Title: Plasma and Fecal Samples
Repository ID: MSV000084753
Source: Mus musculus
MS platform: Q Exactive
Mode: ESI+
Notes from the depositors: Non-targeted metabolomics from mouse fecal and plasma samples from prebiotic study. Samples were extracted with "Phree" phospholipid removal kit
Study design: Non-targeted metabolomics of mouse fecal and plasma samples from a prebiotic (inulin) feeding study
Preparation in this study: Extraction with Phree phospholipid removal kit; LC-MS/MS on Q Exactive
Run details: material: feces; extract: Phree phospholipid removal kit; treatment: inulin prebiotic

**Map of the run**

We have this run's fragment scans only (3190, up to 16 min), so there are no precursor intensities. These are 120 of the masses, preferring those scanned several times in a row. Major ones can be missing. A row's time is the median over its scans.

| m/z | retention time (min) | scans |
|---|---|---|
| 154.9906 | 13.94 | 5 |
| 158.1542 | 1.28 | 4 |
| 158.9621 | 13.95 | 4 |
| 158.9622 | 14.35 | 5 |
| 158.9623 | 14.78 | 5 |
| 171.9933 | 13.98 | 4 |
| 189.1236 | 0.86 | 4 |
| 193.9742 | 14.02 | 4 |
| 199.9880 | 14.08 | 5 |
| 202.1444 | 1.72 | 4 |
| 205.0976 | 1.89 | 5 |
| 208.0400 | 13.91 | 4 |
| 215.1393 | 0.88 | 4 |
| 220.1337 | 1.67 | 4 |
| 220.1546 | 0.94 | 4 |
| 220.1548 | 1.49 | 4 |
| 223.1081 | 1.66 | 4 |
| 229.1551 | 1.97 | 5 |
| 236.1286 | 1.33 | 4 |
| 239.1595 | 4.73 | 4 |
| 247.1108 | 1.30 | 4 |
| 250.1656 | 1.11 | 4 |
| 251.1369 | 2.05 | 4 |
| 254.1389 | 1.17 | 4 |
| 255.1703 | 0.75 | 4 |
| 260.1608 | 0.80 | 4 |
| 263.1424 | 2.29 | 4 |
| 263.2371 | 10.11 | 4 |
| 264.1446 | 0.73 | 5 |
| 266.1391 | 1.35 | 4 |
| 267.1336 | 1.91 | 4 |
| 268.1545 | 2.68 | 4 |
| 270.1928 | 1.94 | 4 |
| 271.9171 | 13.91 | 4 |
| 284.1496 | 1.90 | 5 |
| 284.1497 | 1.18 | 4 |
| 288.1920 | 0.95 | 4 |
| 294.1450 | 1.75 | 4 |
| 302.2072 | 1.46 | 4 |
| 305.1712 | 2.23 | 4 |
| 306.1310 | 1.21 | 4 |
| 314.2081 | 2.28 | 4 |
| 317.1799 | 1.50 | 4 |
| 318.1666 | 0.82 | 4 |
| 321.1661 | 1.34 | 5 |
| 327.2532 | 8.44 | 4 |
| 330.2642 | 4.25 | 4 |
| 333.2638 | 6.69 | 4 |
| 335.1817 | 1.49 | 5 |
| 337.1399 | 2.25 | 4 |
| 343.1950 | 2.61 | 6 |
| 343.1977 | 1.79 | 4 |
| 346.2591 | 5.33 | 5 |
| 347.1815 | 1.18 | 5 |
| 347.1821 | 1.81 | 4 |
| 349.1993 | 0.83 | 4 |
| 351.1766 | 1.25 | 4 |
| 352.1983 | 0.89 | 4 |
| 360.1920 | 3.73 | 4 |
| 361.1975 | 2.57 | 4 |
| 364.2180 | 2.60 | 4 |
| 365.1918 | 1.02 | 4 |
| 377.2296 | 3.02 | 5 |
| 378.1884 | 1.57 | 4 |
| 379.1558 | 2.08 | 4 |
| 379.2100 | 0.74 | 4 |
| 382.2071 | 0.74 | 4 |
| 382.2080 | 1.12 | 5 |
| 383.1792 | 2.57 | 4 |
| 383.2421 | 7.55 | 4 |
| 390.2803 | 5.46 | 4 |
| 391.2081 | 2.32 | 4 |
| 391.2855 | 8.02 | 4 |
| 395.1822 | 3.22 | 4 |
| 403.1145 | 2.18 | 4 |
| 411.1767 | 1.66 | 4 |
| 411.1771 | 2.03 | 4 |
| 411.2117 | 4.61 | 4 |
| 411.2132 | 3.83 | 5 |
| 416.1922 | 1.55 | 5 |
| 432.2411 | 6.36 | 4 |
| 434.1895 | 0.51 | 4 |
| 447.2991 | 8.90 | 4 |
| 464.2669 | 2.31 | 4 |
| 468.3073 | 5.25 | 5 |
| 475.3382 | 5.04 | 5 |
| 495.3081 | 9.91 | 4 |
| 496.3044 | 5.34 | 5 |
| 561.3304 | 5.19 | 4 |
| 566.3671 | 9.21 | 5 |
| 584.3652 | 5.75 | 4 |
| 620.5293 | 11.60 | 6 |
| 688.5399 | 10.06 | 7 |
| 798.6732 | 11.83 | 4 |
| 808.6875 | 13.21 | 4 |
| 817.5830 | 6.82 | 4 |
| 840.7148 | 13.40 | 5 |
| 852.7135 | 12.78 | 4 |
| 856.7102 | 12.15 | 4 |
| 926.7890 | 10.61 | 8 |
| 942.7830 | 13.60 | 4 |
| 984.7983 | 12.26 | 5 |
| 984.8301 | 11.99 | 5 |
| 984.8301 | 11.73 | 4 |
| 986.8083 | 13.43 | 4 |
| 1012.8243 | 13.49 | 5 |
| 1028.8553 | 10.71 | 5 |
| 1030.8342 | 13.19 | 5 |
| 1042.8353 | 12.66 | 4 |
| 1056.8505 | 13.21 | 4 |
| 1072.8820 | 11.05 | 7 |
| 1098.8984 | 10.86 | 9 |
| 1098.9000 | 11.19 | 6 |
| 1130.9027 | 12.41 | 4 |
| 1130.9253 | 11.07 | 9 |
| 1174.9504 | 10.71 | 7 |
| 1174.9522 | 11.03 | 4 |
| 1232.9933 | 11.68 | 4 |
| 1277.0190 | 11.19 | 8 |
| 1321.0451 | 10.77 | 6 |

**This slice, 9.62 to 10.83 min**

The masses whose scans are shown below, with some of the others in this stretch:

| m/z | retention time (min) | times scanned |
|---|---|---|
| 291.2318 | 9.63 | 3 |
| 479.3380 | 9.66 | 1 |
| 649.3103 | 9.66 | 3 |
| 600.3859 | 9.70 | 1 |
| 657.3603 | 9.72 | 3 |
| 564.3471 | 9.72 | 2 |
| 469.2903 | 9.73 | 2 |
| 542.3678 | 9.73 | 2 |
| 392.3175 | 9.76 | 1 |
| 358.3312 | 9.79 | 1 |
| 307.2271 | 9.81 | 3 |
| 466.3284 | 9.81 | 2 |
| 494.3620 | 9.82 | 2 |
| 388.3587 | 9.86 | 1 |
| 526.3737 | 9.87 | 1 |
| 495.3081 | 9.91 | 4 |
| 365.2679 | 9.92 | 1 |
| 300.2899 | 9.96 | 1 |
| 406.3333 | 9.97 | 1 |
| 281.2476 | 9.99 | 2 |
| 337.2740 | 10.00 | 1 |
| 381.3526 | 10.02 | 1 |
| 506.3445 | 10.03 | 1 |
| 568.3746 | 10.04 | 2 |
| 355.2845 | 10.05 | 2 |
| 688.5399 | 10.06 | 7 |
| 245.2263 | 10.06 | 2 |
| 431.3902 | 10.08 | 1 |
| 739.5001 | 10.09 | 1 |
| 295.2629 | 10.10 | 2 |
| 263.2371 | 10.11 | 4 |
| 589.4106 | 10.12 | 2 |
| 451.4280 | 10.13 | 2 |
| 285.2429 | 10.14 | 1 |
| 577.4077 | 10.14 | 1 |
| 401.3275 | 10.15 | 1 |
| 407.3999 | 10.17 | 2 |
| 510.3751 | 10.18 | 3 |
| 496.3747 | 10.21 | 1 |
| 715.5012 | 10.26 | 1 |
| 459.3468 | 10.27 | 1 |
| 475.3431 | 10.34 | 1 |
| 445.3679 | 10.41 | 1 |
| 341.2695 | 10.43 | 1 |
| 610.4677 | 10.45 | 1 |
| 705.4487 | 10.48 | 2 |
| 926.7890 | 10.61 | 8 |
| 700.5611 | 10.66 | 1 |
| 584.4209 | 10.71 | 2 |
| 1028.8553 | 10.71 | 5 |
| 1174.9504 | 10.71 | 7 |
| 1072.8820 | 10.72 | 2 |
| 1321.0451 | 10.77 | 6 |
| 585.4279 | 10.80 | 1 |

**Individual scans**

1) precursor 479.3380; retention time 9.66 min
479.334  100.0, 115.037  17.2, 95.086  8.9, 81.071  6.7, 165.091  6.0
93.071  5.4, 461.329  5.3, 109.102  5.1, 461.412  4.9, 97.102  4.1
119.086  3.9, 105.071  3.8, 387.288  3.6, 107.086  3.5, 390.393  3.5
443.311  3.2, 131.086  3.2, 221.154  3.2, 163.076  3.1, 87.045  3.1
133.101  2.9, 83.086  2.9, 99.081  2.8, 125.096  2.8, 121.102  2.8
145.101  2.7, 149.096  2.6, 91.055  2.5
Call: Mass differences fit H2O to 461.329. Low-mass fragments fit 149.096 C10H13O+, 145.101 C11H13+, 133.101 C10H13+, 131.086 C10H11+, 125.096 C8H13O+, 121.102 C9H13+, 119.086 C9H11+, 109.102 C8H13+, 107.086 C8H11+, 105.071 C8H9+, 99.081 C6H11O+, 97.102 C7H13+, 95.086 C7H11+, 93.071 C7H9+, 91.055 C7H7+, 87.045 C4H7O2+, 83.086 C6H11+, 81.071 C6H9+.

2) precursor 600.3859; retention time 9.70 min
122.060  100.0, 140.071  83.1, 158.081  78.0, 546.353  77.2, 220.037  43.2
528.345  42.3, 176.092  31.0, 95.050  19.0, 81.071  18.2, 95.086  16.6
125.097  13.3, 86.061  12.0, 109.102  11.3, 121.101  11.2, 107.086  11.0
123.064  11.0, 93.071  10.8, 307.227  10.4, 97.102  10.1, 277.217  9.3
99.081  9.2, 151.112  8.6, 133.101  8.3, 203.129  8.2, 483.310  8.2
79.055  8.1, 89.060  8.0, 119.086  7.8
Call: Mass differences fit 3 H2O to 546.353. Low-mass fragments fit 140.071 C7H10NO2+, 133.101 C10H13+, 125.097 C8H13O+, 122.060 C7H8NO+, 121.101 C9H13+, 119.086 C9H11+, 109.102 C8H13+, 107.086 C8H11+, 99.081 C6H11O+, 97.102 C7H13+, 95.086 C7H11+, 95.050 C6H7O+, 93.071 C7H9+, 89.060 C4H9O2+, 86.061 C4H8NO+, 81.071 C6H9+, 79.055 C6H7+. Formula candidates: C30H54N3O9+, score 0.19.

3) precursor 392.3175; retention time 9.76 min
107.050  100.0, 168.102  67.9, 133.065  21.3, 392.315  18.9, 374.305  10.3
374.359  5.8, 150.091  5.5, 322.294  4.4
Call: Ion C24H42NO3+, likely [M+H]+ of C24H41NO3; structure open. Class: Benzene and substituted derivatives.
Peak formulas, by exact mass:
107.050 C7H7O+
133.065 C9H9O+
150.091 C9H12NO+
168.102 C9H14NO2+
374.305 C24H40NO2+ loss of H2O
392.315 precursor
Possible structures for C24H41NO3 [M+H]+ (probability):
CCCCCCCCCCCCCCC(=O)NC(CO)Cc1ccc(O)cc1 (in silico) 0.16
something else 0.84

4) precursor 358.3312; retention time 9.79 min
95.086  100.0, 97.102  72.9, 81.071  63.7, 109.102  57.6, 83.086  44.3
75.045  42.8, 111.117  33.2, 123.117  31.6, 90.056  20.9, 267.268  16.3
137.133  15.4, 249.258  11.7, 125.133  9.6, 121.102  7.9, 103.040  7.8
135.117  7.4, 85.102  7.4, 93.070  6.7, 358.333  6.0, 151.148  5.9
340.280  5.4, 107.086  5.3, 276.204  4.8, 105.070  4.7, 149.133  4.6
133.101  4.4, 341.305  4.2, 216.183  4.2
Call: Composition C21H44NO3+; not identified further.
Peak formulas, by exact mass:
75.045 C3H7O2+
81.071 C6H9+
83.086 C6H11+
85.102 C6H13+
93.070 C7H9+
95.086 C7H11+
97.102 C7H13+
103.040 C4H7O3+
105.070 C8H9+
107.086 C8H11+
109.102 C8H13+
111.117 C8H15+
121.102 C9H13+
123.117 C9H15+
125.133 C9H17+
133.101 C10H13+
135.117 C10H15+
137.133 C10H17+
149.133 C11H17+
151.148 C11H19+
249.258 C18H33+
267.268 C18H35O+ loss of C3H9NO2
341.305 C21H41O3+ loss of NH3
358.333 precursor

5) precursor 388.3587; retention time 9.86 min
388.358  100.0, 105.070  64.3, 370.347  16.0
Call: Ion C26H46NO+, likely [M+H]+ of C26H45NO; structure open.
Peak formulas, by exact mass:
105.070 C8H9+
370.347 C26H44N+ loss of H2O
388.358 precursor

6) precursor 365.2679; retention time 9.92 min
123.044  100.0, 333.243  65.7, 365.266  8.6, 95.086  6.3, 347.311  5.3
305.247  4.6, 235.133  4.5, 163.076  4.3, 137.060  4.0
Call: Ion C22H37O4+, likely [M+H]+ of C22H36O4; structure open.
Peak formulas, by exact mass:
95.086 C7H11+
123.044 C7H7O2+
137.060 C8H9O2+
163.076 C10H11O2+
235.133 C14H19O3+ loss of C8H18O
305.247 C20H33O2+ loss of C2H4O2
333.243 C21H33O3+ loss of CH4O
365.266 precursor

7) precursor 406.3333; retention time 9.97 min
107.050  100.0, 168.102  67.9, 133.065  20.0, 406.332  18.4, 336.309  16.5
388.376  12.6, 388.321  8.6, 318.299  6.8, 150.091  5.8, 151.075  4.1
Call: Ion C25H44NO3+, likely [M+H]+ of C25H43NO3; structure open. Class: Benzene and substituted derivatives.
Peak formulas, by exact mass:
107.050 C7H7O+
133.065 C9H9O+
150.091 C9H12NO+
151.075 C9H11O2+
168.102 C9H14NO2+
388.321 C25H42NO2+ loss of H2O
406.332 precursor
Possible structures for C25H43NO3 [M+H]+ (probability):
CCCCCCCCCCCCCCCC(=O)NC(CO)Cc1ccc(O)cc1 (in silico) 0.17
something else 0.83

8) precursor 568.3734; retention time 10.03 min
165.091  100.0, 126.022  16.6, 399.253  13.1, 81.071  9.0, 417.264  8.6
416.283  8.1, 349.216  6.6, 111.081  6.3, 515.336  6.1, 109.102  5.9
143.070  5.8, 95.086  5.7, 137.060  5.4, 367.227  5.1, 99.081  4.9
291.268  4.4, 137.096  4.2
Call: Low-mass fragments fit 111.081 C7H11O+, 109.102 C8H13+, 95.086 C7H11+, 81.071 C6H9+.

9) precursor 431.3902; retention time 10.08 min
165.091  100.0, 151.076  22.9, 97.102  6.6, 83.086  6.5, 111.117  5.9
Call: [M+H]+ of C29H50O2. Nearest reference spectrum alpha-Tocopherol, Cc1c(C)c2c(c(C)c1O)CCC(C)(CCCC(C)CCCC(C)CCCC(C)C)O2; the fit is partial, so an isomer is as likely. The spectrum does not place double bonds or branches. Belongs to Prenol lipids.
Peak formulas, by exact mass:
83.086 C6H11+
97.102 C7H13+
111.117 C8H15+
165.091 C10H13O2+

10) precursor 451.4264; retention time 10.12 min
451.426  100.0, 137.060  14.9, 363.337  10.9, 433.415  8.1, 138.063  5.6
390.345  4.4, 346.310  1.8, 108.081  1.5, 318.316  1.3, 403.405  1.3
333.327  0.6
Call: Best ion formula, uncertain: C28H55N2O2+. Another ion of the same compound would help confirm this.
Peak formulas, by exact mass:
108.081 C7H10N+
137.060 C8H9O2+
318.316 C22H40N+ loss of C6H15NO2
333.327 C22H41N2+ loss of C6H14O2
363.337 C23H43N2O+ loss of C5H12O
403.405 C27H51N2+ loss of CH4O2
433.415 C28H53N2O+ loss of H2O
451.426 precursor

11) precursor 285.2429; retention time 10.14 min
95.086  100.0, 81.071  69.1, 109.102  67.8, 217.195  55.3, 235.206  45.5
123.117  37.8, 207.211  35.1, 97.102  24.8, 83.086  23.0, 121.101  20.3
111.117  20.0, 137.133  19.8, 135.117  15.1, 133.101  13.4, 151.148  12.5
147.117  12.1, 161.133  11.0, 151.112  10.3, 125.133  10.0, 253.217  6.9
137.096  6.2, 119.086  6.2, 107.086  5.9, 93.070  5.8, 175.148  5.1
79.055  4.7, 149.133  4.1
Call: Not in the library, but it fragments like Nephrosteranic acid (CCCCCCCCCCCC1OC(=O)C(C)C1C(=O)O) offset by -13.9793 = +H2 -O. That gives C17H32O3 ([M+H]+). The link is tentative.
Peak formulas, by exact mass:
79.055 C6H7+
81.071 C6H9+
83.086 C6H11+
93.070 C7H9+
95.086 C7H11+ loss of C10H22O3
97.102 C7H13+ loss of C10H20O3
107.086 C8H11+
109.102 C8H13+ loss of C9H20O3
119.086 C9H11+
121.101 C9H13+
123.117 C9H15+ loss of C8H18O3
133.101 C10H13+
135.117 C10H15+
137.096 C9H13O+
137.133 C10H17+ loss of C7H16O3
147.117 C11H15+
149.133 C11H17+
151.112 C10H15O+
207.211 C15H27+ loss of C2H6O3
217.195 C16H25+
235.206 C16H27O+

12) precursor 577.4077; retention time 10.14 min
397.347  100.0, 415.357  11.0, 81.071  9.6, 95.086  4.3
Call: Ion C34H57O7+, likely [M+H]+ of C34H56O7; structure open. Class: Steroids and steroid derivatives. This scan alone may not settle the call.
Peak formulas, by exact mass:
81.071 C6H9+
95.086 C7H11+
397.347 C28H45O+ loss of C6H12O6
415.357 C28H47O2+ loss of C6H10O5
Possible structures for C34H56O7 [M+H]+ (probability):
CC(C)C(C)CCC(C)C1CCC2C3C(=O)C=C4CC(OC5OC(CO)C(O)C(O)C5O)CCC4(C)C3CCC12C (in silico) 0.09
CC(C)C(C)CCC(C)C1CCC2C3CC=C4CC(OC5OC(CO)C(O)C(O)C5O)CCC4(C)C3C(=O)CC12C 0.03
something else 0.88

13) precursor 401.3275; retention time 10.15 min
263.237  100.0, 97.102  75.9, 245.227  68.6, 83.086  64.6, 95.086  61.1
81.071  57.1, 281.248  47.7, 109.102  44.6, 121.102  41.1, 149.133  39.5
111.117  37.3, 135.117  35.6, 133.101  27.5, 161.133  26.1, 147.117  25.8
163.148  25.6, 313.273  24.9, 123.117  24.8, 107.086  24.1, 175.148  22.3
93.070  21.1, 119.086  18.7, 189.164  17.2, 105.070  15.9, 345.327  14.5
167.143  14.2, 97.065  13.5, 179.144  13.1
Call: C23H45O5+ fits the precursor's mass; [M+CH3OH+H]+ of C22H40O4. Structure not assigned.
Peak formulas, by exact mass:
81.071 C6H9+
83.086 C6H11+
93.070 C7H9+
95.086 C7H11+
97.065 C6H9O+
97.102 C7H13+
105.070 C8H9+
107.086 C8H11+
109.102 C8H13+
111.117 C8H15+
119.086 C9H11+
121.102 C9H13+
123.117 C9H15+
133.101 C10H13+
135.117 C10H15+
147.117 C11H15+
149.133 C11H17+
161.133 C12H17+
163.148 C12H19+
167.143 C11H19O+
175.148 C13H19+
179.144 C12H19O+
189.164 C14H21+
281.248 C18H33O2+ loss of C5H12O3
313.273 C19H37O3+ loss of C4H8O2

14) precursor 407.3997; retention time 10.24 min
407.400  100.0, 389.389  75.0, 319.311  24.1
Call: Composition C26H51N2O+; not identified further.
Peak formulas, by exact mass:
319.311 C21H39N2+ loss of C5H12O
389.389 C26H49N2+ loss of H2O
407.400 precursor

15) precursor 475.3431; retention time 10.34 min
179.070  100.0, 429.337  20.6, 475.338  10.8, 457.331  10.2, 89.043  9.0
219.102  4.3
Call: Composition C29H47O5+; not identified further.
Peak formulas, by exact mass:
179.070 C10H11O3+
219.102 C13H15O3+
429.337 C28H45O3+ loss of CH2O2
457.331 C29H45O4+ loss of H2O
475.338 precursor

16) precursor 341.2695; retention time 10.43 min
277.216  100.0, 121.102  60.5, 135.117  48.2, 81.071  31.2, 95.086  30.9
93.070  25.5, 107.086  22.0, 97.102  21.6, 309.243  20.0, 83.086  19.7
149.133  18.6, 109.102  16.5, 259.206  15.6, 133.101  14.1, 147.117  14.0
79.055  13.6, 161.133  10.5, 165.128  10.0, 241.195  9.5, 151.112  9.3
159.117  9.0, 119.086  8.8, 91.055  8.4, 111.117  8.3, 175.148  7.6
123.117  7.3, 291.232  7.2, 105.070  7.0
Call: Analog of FA 18:2 ethyl ester; mass difference +31.9898, +O2. Likely C20H36O4, observed as [M+H]+. The link is tentative.
Peak formulas, by exact mass:
79.055 C6H7+
81.071 C6H9+
83.086 C6H11+
91.055 C7H7+
93.070 C7H9+
95.086 C7H11+
97.102 C7H13+
105.070 C8H9+
107.086 C8H11+
109.102 C8H13+
111.117 C8H15+
119.086 C9H11+
121.102 C9H13+
123.117 C9H15+
133.101 C10H13+
135.117 C10H15+
147.117 C11H15+
149.133 C11H17+ loss of C9H20O4
151.112 C10H15O+ loss of C10H22O3
161.133 C12H17+
165.128 C11H17O+ loss of C9H20O3
175.148 C13H19+
277.216 C18H29O2+

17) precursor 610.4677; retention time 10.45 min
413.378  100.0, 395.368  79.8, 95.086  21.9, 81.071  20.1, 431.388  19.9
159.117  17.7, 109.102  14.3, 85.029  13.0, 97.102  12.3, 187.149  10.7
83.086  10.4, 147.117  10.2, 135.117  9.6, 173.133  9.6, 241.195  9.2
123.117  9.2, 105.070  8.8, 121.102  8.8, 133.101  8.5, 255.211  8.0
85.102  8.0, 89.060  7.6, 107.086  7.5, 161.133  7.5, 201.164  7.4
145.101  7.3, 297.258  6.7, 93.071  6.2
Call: Ion C35H64NO7+, likely [M+NH4]+ of C35H60O7; structure open.
Peak formulas, by exact mass:
81.071 C6H9+
83.086 C6H11+
85.029 C4H5O2+
85.102 C6H13+
93.071 C7H9+
95.086 C7H11+
97.102 C7H13+
105.070 C8H9+
107.086 C8H11+
109.102 C8H13+
121.102 C9H13+
123.117 C9H15+
133.101 C10H13+
135.117 C10H15+
145.101 C11H13+
147.117 C11H15+
159.117 C12H15+
161.133 C12H17+
173.133 C13H17+
187.149 C14H19+
201.164 C15H21+
241.195 C18H25+
255.211 C19H27+
297.258 C22H33+
413.378 C29H49O+ loss of C6H15NO6
431.388 C29H51O2+ loss of C6H13NO5

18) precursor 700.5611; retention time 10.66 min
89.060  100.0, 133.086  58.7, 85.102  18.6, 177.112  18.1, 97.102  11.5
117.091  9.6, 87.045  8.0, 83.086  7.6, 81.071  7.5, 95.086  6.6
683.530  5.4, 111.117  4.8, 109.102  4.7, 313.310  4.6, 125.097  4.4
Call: Ion C36H78NO11+, likely [M+NH4]+ of C36H74O11; structure open. Class: Organooxygen compounds.
Peak formulas, by exact mass:
81.071 C6H9+
83.086 C6H11+
85.102 C6H13+
87.045 C4H7O2+
89.060 C4H9O2+
95.086 C7H11+
97.102 C7H13+
109.102 C8H13+
111.117 C8H15+
117.091 C6H13O2+
125.097 C8H13O+
133.086 C6H13O3+
177.112 C8H17O4+
313.310 C20H41O2+
683.530 C36H75O11+ loss of NH3
Possible structures for C36H74O11 [M+NH4]+ (probability):
CCCCCCCCCCCCCCCCOCCOCCOCCOCCOCCOCCOCCOCCOCCOCCO 0.50
something else 0.50

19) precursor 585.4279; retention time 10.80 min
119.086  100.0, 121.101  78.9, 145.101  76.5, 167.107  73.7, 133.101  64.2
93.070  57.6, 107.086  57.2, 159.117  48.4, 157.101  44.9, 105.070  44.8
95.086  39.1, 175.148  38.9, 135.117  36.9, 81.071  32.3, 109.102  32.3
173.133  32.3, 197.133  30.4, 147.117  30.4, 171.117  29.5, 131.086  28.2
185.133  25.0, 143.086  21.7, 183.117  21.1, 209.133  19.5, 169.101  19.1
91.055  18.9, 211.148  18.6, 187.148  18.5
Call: Tentative: Antheraxanthin (C40H56O3, [M+H]+), CC(C=CC=C(C)C=CC1=C(C)CC(O)CC1(C)C)=CC=CC=C(C)C=CC=C(C)C=CC12OC1(C)CC(O)CC2(C)C, or a close isomer.
Peak formulas, by exact mass:
93.070 C7H9+
95.086 C7H11+
105.070 C8H9+
107.086 C8H11+
109.102 C8H13+
119.086 C9H11+
121.101 C9H13+
131.086 C10H11+
133.101 C10H13+
135.117 C10H15+
143.086 C11H11+
145.101 C11H13+
147.117 C11H15+
157.101 C12H13+
159.117 C12H15+
169.101 C13H13+
171.117 C13H15+
173.133 C13H17+
175.148 C13H19+
183.117 C14H15+
185.133 C14H17+
187.148 C14H19+
197.133 C15H17+
209.133 C16H17+
211.148 C16H19+

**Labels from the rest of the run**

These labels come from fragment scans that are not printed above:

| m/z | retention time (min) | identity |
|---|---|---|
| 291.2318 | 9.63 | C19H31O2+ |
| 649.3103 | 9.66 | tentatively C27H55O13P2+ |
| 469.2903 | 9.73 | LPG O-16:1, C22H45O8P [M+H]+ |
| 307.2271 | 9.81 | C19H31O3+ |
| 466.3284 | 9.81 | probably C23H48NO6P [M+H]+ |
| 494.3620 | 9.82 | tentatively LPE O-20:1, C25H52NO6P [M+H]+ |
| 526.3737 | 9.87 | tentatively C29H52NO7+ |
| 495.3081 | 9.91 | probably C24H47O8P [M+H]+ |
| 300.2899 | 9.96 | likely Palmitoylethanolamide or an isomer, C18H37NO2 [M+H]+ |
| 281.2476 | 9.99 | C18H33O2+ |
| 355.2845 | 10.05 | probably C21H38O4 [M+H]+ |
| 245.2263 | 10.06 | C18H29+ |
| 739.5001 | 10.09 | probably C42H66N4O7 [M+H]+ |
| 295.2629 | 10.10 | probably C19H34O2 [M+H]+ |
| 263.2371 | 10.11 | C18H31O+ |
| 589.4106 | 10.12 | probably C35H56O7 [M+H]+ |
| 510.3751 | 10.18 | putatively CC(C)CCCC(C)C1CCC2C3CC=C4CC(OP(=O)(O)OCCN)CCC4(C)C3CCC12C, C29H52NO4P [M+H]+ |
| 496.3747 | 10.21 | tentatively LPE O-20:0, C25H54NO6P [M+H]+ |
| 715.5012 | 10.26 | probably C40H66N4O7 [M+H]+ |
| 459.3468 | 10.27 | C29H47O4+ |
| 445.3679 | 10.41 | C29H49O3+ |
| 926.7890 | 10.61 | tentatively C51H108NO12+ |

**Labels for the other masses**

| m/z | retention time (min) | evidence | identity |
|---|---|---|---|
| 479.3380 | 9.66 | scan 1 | no label |
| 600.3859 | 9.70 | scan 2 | no label |
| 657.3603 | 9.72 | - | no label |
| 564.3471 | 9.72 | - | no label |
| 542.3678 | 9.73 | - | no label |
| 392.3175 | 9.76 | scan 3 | probably C24H41NO3 [M+H]+ |
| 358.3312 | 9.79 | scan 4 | C21H44NO3+ |
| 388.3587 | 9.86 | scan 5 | probably C26H45NO [M+H]+ |
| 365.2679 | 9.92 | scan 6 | probably C22H36O4 [M+H]+ |
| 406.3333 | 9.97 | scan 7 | probably C25H43NO3 [M+H]+ |
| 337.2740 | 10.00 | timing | probably [M+H-H2O]+ of the molecule that gives 355.2845 (C21H38O4) |
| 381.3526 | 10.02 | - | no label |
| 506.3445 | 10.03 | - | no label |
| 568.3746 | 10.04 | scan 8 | no label |
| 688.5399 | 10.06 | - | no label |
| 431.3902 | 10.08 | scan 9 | tentatively alpha-Tocopherol or an isomer, C29H50O2 [M+H]+ |
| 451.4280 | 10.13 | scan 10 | tentatively C28H55N2O2+ |
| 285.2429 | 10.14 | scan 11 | probably C17H32O3 [M+H]+ |
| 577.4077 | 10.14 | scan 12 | probably C34H56O7 [M+H]+ |
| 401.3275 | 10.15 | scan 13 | probably C22H40O4 [M+CH3OH+H]+ |
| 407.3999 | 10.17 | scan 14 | C26H51N2O+ |
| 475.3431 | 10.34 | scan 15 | C29H47O5+ |
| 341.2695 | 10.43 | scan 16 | probably C20H36O4 [M+H]+ |
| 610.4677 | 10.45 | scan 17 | probably C35H60O7 [M+NH4]+ |
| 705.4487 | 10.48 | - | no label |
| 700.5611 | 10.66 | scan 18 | probably C36H74O11 [M+NH4]+ |
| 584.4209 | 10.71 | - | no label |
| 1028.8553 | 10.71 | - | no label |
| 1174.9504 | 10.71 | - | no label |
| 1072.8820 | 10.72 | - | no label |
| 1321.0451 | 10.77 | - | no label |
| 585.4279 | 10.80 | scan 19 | tentatively Antheraxanthin or an isomer, C40H56O3 [M+H]+ |

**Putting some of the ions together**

- At 10.05 min, 2 masses probably come from one molecule, C21H38O4: 355.2845 [M+H]+ and 337.2740 [M+H-H2O]+.